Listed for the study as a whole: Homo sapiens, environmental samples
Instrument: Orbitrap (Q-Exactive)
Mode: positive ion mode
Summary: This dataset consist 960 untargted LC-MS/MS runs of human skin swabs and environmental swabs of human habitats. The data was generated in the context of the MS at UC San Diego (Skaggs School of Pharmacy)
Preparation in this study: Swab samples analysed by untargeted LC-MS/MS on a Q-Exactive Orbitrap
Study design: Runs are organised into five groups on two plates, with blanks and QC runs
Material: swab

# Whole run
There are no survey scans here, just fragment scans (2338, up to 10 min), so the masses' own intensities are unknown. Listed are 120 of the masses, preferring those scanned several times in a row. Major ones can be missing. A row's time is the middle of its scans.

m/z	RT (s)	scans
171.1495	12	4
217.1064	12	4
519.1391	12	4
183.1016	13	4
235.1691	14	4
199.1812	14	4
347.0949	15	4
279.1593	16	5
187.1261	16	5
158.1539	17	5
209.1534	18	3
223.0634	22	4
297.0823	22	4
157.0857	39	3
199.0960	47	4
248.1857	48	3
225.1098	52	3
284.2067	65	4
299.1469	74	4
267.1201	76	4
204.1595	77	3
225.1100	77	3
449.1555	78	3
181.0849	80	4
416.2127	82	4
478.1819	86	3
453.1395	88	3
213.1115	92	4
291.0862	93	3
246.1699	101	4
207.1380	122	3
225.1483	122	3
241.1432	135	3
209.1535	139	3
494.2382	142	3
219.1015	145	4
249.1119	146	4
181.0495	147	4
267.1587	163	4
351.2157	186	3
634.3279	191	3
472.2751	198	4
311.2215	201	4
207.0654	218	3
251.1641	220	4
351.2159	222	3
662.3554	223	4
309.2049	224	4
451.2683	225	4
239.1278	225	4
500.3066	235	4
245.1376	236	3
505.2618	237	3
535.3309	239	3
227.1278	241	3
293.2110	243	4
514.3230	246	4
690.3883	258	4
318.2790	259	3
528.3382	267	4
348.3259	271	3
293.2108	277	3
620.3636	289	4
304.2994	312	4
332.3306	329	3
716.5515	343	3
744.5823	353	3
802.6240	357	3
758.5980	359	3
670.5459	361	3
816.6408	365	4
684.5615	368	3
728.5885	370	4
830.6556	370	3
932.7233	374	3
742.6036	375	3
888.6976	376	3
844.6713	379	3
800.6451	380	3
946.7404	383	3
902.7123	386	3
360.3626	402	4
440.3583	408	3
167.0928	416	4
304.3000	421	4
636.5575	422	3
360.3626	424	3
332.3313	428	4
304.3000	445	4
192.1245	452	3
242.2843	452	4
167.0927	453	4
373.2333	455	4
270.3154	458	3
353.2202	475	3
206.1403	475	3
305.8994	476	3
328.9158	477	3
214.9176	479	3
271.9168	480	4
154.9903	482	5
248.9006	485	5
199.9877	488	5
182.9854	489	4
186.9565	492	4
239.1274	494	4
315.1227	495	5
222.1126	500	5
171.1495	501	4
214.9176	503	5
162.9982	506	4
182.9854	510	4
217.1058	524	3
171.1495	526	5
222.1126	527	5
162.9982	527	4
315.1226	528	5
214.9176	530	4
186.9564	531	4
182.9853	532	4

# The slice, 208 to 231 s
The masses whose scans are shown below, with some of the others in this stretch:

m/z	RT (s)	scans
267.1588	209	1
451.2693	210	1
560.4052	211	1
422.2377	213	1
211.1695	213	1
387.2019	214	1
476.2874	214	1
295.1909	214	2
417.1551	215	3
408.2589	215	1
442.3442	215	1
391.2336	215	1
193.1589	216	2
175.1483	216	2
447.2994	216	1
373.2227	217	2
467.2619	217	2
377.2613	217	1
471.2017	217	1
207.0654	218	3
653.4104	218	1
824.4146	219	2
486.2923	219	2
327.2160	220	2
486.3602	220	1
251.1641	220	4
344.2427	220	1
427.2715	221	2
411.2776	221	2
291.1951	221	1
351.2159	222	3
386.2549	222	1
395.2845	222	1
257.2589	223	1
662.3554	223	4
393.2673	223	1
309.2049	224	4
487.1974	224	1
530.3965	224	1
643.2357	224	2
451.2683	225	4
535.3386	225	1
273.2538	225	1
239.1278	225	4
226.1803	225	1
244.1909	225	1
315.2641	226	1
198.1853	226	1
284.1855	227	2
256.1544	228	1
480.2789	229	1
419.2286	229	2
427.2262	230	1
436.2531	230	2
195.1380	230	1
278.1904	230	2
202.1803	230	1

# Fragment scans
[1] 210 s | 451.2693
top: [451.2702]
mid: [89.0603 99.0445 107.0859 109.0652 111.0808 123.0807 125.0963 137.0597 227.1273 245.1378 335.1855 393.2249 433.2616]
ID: By mass alone: 125.0963 C8H13O+, 123.0807 C8H11O+, 111.0808 C7H11O+, 109.0652 C7H9O+, 107.0859 C8H11+, 99.0445 C5H7O2+, 89.0603 C4H9O2+.

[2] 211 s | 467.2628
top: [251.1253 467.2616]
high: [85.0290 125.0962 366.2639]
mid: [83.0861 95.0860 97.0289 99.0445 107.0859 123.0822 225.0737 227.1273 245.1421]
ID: Ion C23H40NaO8+, likely [M+Na]+ of C23H40O8; structure open. This scan alone may not settle the call. (p = 0.83).
Peak assignments:
83.0861 C6H11+
85.0290 C4H5O2+
95.0860 C7H11+
97.0289 C5H5O2+
99.0445 C5H7O2+
107.0859 C8H11+
125.0962 C8H13O+
225.0737 C9H14NaO5+
227.1273 C12H19O4+
251.1253 C12H20NaO4+
467.2616 C23H40NaO8+ precursor

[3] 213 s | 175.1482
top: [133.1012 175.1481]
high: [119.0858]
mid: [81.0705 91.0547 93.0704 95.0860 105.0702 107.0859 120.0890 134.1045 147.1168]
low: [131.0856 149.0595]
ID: The ion is C13H19+. (p = 1.00).
Peak assignments:
81.0705 C6H9+ loss of C7H10
91.0547 C7H7+ loss of C6H12
93.0704 C7H9+ loss of C6H10
95.0860 C7H11+ loss of C6H8
105.0702 C8H9+ loss of C5H10
107.0859 C8H11+ loss of C5H8
119.0858 C9H11+ loss of C4H8
147.1168 C11H15+ loss of C2H4
175.1481 C13H19+ precursor
Ranked candidates for C13H20O [M+H-H2O]+:
2,5,5-trimethyl-1,3,6,7-tetrahydronaphthalen-2-ol, CC1(O)CC=C2C(=CCCC2(C)C)C1, p=12%
CC1=CC2=CC(O)CC(C)(C)C2CC1 (in silico), p=3%
none of these, p=85%

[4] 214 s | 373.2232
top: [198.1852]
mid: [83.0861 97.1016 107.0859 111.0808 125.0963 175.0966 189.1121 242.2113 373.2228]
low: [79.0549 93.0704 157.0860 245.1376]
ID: Tentative composition C19H33O7+. This scan alone may not settle the call. Some main peaks are unassigned, so the spectrum may be mixed.

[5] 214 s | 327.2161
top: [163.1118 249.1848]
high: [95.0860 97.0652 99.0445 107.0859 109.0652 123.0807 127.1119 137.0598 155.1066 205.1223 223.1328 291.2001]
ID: Ion C18H31O5+, likely [M+H]+ of C18H30O5; structure open. (p = 0.83).
Peak assignments:
95.0860 C7H11+
97.0652 C6H9O+
99.0445 C5H7O2+
107.0859 C8H11+
109.0652 C7H9O+
123.0807 C8H11O+
127.1119 C8H15O+
137.0598 C8H9O2+
155.1066 C9H15O2+
163.1118 C11H15O+
223.1328 C13H19O3+
249.1848 C16H25O2+ loss of C2H6O3

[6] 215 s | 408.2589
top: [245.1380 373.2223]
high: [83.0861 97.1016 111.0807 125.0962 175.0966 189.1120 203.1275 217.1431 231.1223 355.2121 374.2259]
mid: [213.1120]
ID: Ion C19H38NO8+, likely [M+NH4]+ of C19H34O8; structure open. (p = 0.99).
Peak assignments:
83.0861 C6H11+
97.1016 C7H13+
111.0807 C7H11O+
125.0962 C8H13O+
175.0966 C8H15O4+
189.1120 C9H17O4+
203.1275 C10H19O4+
213.1120 C11H17O4+
217.1431 C11H21O4+
231.1223 C11H19O5+
245.1380 C12H21O5+
355.2121 C19H31O6+ loss of 2 H2O + NH3
373.2223 C19H33O7+ loss of H2O + NH3

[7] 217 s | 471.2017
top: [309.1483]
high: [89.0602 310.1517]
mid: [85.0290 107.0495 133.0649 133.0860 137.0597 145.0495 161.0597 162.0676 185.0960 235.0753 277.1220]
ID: Tentative composition C26H31O8+. (p = 0.75).
Peak assignments:
85.0290 C4H5O2+
89.0602 C4H9O2+
107.0495 C7H7O+
133.0649 C9H9O+
137.0597 C8H9O2+
145.0495 C6H9O4+
161.0597 C10H9O2+
162.0676 C10H10O2+•
185.0960 C13H13O+
235.0753 C16H11O2+
277.1220 C19H17O2+
309.1483 C20H21O3+

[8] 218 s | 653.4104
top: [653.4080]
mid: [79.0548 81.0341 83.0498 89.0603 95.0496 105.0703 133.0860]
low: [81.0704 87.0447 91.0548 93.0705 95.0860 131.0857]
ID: Tentative formulas, best first: C32H61O13+, score 0.70. The first would be C32H60O13 as [M+H]+. If C32H61O13+: fragment formulas: 131.0857 C10H11+, 105.0703 C8H9+, 95.0860 C7H11+, 95.0496 C6H7O+, 93.0705 C7H9+, 91.0548 C7H7+, 89.0603 C4H9O2+, 87.0447 C4H7O2+, 83.0498 C5H7O+, 81.0704 C6H9+, 81.0341 C5H5O+, 79.0548 C6H7+.

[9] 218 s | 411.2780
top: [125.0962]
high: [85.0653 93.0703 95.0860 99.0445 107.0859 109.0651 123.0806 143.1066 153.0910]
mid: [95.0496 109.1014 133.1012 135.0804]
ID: By mass alone: 125.0962 C8H13O+, 123.0806 C8H11O+, 109.1014 C8H13+, 109.0651 C7H9O+, 107.0859 C8H11+, 99.0445 C5H7O2+, 95.0860 C7H11+, 95.0496 C6H7O+, 93.0703 C7H9+, 85.0653 C5H9O+.

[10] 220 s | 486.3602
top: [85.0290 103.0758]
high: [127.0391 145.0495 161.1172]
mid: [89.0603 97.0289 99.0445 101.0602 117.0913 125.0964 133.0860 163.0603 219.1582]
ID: By mass alone: 127.0391 C6H7O3+, 125.0964 C8H13O+, 117.0913 C6H13O2+, 103.0758 C5H11O2+, 101.0602 C5H9O2+, 99.0445 C5H7O2+, 97.0289 C5H5O2+, 89.0603 C4H9O2+, 85.0290 C4H5O2+.

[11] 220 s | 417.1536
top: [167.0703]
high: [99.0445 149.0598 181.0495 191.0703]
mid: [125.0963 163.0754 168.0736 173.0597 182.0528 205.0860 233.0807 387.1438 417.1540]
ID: The ion is C22H25O8+. (p = 0.96).
Peak assignments:
99.0445 C5H7O2+
125.0963 C8H13O+
149.0598 C9H9O2+
163.0754 C10H11O2+
167.0703 C9H11O3+
173.0597 C11H9O2+
181.0495 C9H9O4+
191.0703 C11H11O3+
205.0860 C12H13O3+
233.0807 C13H13O4+
387.1438 C21H23O7+ loss of CH2O
417.1540 C22H25O8+ precursor

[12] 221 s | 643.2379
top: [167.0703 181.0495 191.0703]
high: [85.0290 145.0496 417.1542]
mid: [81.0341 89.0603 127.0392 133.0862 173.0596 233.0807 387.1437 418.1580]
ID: Ion C33H39O13+, likely [M+H]+ of C33H38O13; structure open. (p = 0.81). Likely class: Furanoid lignans. This scan alone may not settle the call.
Peak assignments:
81.0341 C5H5O+
85.0290 C4H5O2+
89.0603 C4H9O2+
127.0392 C6H7O3+
145.0496 C6H9O4+
167.0703 C9H11O3+
173.0596 C11H9O2+
181.0495 C9H9O4+
191.0703 C11H11O3+
233.0807 C13H13O4+
387.1437 C21H23O7+
417.1542 C22H25O8+

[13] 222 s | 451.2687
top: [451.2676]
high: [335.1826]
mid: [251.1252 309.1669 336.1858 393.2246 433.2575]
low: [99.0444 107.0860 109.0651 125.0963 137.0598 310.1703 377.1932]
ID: Mass differences fit H2O to 433.2575. By mass alone: 125.0963 C8H13O+, 109.0651 C7H9O+, 107.0860 C8H11+, 99.0444 C5H7O2+.

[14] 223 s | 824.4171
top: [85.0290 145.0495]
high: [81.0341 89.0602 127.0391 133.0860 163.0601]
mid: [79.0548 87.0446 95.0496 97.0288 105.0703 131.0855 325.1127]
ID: By mass alone: 131.0855 C10H11+, 127.0391 C6H7O3+, 105.0703 C8H9+, 97.0288 C5H5O2+, 95.0496 C6H7O+, 89.0602 C4H9O2+, 87.0446 C4H7O2+, 85.0290 C4H5O2+, 81.0341 C5H5O+, 79.0548 C6H7+.

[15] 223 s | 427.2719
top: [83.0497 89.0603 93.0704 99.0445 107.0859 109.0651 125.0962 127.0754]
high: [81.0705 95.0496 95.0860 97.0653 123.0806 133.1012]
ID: By mass alone: 127.0754 C7H11O2+, 125.0962 C8H13O+, 123.0806 C8H11O+, 109.0651 C7H9O+, 107.0859 C8H11+, 99.0445 C5H7O2+, 97.0653 C6H9O+, 95.0860 C7H11+, 95.0496 C6H7O+, 93.0704 C7H9+, 89.0603 C4H9O2+, 83.0497 C5H7O+, 81.0705 C6H9+.

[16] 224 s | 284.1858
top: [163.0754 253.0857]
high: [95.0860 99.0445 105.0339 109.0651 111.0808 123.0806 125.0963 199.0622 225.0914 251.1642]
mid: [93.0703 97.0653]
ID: Ion C15H26NO4+, likely [M+NH4]+ of C15H22O4; structure open. (p = 0.78).
Peak assignments:
93.0703 C7H9+
95.0860 C7H11+
97.0653 C6H9O+
99.0445 C5H7O2+
105.0339 C7H5O+
109.0651 C7H9O+
111.0808 C7H11O+
123.0806 C8H11O+
125.0963 C8H13O+

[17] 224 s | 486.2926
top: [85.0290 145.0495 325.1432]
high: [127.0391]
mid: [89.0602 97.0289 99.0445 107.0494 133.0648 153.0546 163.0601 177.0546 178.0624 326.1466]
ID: Ion C21H44NO11+, likely [M+NH4]+ of C21H40O11; structure open. (p = 0.79).
Peak assignments:
85.0290 C4H5O2+
89.0602 C4H9O2+
97.0289 C5H5O2+
99.0445 C5H7O2+
107.0494 C7H7O+
127.0391 C6H7O3+
133.0648 C9H9O+
145.0495 C6H9O4+
153.0546 C8H9O3+
163.0601 C6H11O5+
177.0546 C10H9O3+
178.0624 C10H10O3+•

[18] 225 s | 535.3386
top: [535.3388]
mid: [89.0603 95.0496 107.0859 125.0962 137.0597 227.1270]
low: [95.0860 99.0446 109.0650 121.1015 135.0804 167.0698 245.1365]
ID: By mass alone: 135.0804 C9H11O+, 125.0962 C8H13O+, 121.1015 C9H13+, 109.0650 C7H9O+, 107.0859 C8H11+, 99.0446 C5H7O2+, 95.0860 C7H11+, 95.0496 C6H7O+, 89.0603 C4H9O2+.

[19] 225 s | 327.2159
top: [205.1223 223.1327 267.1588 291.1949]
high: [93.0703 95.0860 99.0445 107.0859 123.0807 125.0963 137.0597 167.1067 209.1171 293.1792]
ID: The ion is C18H31O5+. (p = 0.96).
Peak assignments:
93.0703 C7H9+
95.0860 C7H11+
99.0445 C5H7O2+
107.0859 C8H11+
123.0807 C8H11O+
125.0963 C8H13O+
137.0597 C8H9O2+
167.1067 C10H15O2+
209.1171 C12H17O3+
223.1327 C13H19O3+
267.1588 C15H23O4+ loss of C3H8O
291.1949 C18H27O3+ loss of 2 H2O

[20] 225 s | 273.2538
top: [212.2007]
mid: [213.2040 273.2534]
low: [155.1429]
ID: The ion is C15H33N2O2+. (p = 0.99).
Peak assignments:
212.2007 C13H26NO+ loss of C2H7NO
273.2534 C15H33N2O2+ precursor

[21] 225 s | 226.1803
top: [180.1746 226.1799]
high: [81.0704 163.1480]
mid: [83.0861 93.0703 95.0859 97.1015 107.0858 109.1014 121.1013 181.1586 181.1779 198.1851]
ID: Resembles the [M+H-H2O]+ spectrum of Brassylic acid (O=C(O)CCCCCCCCCCCC(=O)O, m/z 227.1642); the precursor differs by +HN -O. Ion formula C13H24NO2+. Suggests O replaced by NH (such as acid to amide). Treat the relationship as a lead only.
Peak assignments:
81.0704 C6H9+
83.0861 C6H11+
93.0703 C7H9+
95.0859 C7H11+
97.1015 C7H13+
107.0858 C8H11+
109.1014 C8H13+
121.1013 C9H13+
163.1480 C12H19+ loss of CH5NO2
180.1746 C12H22N+ loss of CH2O2
181.1586 C12H21O+ loss of CH3NO
226.1799 C13H24NO2+ precursor

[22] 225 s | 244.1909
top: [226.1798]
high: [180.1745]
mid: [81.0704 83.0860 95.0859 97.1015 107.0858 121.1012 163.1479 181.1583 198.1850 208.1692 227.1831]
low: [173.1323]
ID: Ion C13H26NO3+, likely [M+H]+ of C13H25NO3; structure open. (p = 0.97). Likely class: Fatty Acyls.
Peak assignments:
81.0704 C6H9+
83.0860 C6H11+
95.0859 C7H11+
97.1015 C7H13+
107.0858 C8H11+
121.1012 C9H13+
163.1479 C12H19+
173.1323 C13H17+
180.1745 C12H22N+ loss of CH2O2 + H2O
181.1583 C12H21O+ loss of CH5NO2
198.1850 C12H24NO+ loss of CH2O2
208.1692 C13H22NO+ loss of 2 H2O
226.1798 C13H24NO2+ loss of H2O
Ranked candidates for C13H25NO3 [M+H]+:
13-amino-13-oxotridecanoic acid, NC(=O)CCCCCCCCCCCC(=O)O (in silico), p=21%
none of these, p=79%

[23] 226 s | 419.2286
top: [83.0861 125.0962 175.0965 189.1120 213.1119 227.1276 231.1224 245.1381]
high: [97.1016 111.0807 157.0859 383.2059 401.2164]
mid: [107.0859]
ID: Tentative composition C20H35O9+.
Peak assignments:
83.0861 C6H11+
97.1016 C7H13+
107.0859 C8H11+
111.0807 C7H11O+
125.0962 C8H13O+
157.0859 C8H13O3+
175.0965 C8H15O4+
189.1120 C9H17O4+
213.1119 C11H17O4+
227.1276 C12H19O4+
231.1224 C11H19O5+
245.1381 C12H21O5+
383.2059 C20H31O7+ loss of 2 H2O
401.2164 C20H33O8+ loss of H2O

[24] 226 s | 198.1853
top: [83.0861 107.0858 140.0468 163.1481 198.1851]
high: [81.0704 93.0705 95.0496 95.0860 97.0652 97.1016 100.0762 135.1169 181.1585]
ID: The ion is C12H24NO+. (p = 0.99).
Peak assignments:
81.0704 C6H9+
83.0861 C6H11+
93.0705 C7H9+
95.0496 C6H7O+
95.0860 C7H11+
97.0652 C6H9O+
97.1016 C7H13+
100.0762 C5H10NO+ loss of C7H14
107.0858 C8H11+
135.1169 C10H15+
163.1481 C12H19+ loss of H2O + NH3
181.1585 C12H21O+ loss of NH3
198.1851 C12H24NO+ precursor

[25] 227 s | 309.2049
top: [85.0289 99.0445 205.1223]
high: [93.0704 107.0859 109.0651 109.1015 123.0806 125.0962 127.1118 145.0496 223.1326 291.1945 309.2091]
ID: This mass peaks at the same time as that of scan 5, and the two masses fit one molecule, C18H30O5, as [M+H]+ there and [M+H-H2O]+ here. Going by this scan only: Mass differences fit H2O to 291.1945. Tentative formulas, best first: C18H29O4+, score 0.88. If C18H29O4+: assigned product ions: 291.1945 C18H27O3+, 223.1326 C13H19O3+, 205.1223 C13H17O2+, 145.0496 C6H9O4+, 127.1118 C8H15O+, 125.0962 C8H13O+, 123.0806 C8H11O+, 109.1015 C8H13+, 109.0651 C7H9O+, 107.0859 C8H11+, 99.0445 C5H7O2+, 93.0704 C7H9+, 85.0289 C4H5O2+. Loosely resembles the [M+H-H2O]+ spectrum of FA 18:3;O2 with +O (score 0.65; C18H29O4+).

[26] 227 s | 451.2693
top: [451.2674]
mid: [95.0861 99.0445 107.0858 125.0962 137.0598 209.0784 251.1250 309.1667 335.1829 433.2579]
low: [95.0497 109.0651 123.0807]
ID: By mass alone: 125.0962 C8H13O+, 123.0807 C8H11O+, 109.0651 C7H9O+, 107.0858 C8H11+, 99.0445 C5H7O2+, 95.0861 C7H11+, 95.0497 C6H7O+.

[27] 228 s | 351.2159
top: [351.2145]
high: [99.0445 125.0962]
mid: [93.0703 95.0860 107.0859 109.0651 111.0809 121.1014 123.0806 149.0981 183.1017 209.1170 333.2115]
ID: Tentative formulas, best first: C20H31O5+, score 0.66. If C20H31O5+: assigned ions: 209.1170 C12H17O3+, 183.1017 C10H15O3+, 125.0962 C8H13O+, 123.0806 C8H11O+, 121.1014 C9H13+, 111.0809 C7H11O+, 109.0651 C7H9O+, 107.0859 C8H11+, 99.0445 C5H7O2+, 95.0860 C7H11+, 93.0703 C7H9+. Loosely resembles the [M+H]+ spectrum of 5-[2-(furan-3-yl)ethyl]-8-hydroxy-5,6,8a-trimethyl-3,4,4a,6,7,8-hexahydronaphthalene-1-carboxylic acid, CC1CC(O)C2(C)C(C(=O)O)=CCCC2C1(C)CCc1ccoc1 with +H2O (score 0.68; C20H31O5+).

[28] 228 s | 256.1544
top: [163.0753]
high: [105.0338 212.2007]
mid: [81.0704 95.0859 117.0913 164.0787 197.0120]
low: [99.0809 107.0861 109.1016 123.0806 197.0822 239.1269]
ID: Ion C13H22NO4+, likely [M+NH4]+ of C13H18O4; structure open. (p = 0.99).
Peak assignments:
81.0704 C6H9+
95.0859 C7H11+
99.0809 C6H11O+
105.0338 C7H5O+
107.0861 C8H11+
109.1016 C8H13+
117.0913 C6H13O2+
123.0806 C8H11O+
163.0753 C10H11O2+

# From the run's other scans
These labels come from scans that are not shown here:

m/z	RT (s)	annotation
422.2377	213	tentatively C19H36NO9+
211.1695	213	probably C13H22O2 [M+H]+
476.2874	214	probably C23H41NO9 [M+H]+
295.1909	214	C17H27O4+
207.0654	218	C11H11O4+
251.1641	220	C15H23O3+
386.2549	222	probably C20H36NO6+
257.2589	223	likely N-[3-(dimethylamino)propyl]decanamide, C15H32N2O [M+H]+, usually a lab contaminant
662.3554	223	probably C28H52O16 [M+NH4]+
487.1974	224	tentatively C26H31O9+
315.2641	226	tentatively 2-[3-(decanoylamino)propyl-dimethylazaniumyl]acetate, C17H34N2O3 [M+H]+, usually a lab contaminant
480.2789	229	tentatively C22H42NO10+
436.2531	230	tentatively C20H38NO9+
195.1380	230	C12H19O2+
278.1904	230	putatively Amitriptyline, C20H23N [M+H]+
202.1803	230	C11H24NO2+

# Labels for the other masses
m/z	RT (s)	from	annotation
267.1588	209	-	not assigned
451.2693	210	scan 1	not assigned
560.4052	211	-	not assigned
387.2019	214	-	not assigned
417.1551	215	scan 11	C22H25O8+
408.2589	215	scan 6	probably C19H34O8 [M+NH4]+
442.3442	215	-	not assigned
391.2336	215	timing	probably [M+H]+ of the molecule that gives 408.2589 (C19H34O8)
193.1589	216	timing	probably [M+H-H2O]+ of the molecule that gives 211.1695 (C13H22O2)
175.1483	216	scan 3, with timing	probably [M+H-2H2O]+ of the molecule that gives 211.1695 (C13H22O2)
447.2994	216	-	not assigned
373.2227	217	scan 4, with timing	probably [M+H-H2O]+ of the molecule that gives 408.2589 (C19H34O8)
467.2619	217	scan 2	probably C23H40O8 [M+Na]+
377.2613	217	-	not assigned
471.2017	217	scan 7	tentatively C26H31O8+
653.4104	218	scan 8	not assigned
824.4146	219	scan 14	not assigned
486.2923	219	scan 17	probably C21H40O11 [M+NH4]+
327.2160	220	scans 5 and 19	probably C18H30O5 [M+H]+
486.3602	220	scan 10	not assigned
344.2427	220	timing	probably [M+NH4]+ of the molecule that gives 327.2160 (C18H30O5)
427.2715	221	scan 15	not assigned
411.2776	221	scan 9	not assigned
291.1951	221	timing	probably [M+H-2H2O]+ of the molecule that gives 327.2160 (C18H30O5)
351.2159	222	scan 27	not assigned
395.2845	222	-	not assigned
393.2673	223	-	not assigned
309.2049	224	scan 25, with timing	probably [M+H-H2O]+ of the molecule that gives 327.2160 (C18H30O5)
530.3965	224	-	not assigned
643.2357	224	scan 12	probably C33H38O13 [M+H]+
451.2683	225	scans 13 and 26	not assigned
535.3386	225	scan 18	not assigned
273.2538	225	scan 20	C15H33N2O2+
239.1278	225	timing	probably [M+H]+ of the molecule that gives 256.1544 (C13H18O4)
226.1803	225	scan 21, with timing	probably [M+H-H2O]+ of the molecule that gives 244.1909 (C13H25NO3)
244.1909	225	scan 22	probably C13H25NO3 [M+H]+
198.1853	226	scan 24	C12H24NO+
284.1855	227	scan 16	probably C15H22O4 [M+NH4]+
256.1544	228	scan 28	probably C13H18O4 [M+NH4]+
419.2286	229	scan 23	tentatively C20H35O9+
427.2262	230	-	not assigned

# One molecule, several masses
- At 213 s, 3 masses probably come from one molecule, C13H22O2: 211.1695 [M+H]+, 193.1589 [M+H-H2O]+ and 175.1483 [M+H-2H2O]+.
- At 215 s, 3 masses probably come from one molecule, C19H34O8: 408.2589 [M+NH4]+, 391.2336 [M+H]+ and 373.2227 [M+H-H2O]+.
- At 220 s, 4 masses probably come from one molecule, C18H30O5: 327.2160 [M+H]+, 344.2427 [M+NH4]+, 309.2049 [M+H-H2O]+ and 291.1951 [M+H-2H2O]+.
- At 225 s, 2 masses probably come from one molecule, C13H25NO3: 244.1909 [M+H]+ and 226.1803 [M+H-H2O]+.
- At 228 s, 2 masses probably come from one molecule, C13H18O4: 256.1544 [M+NH4]+ and 239.1278 [M+H]+.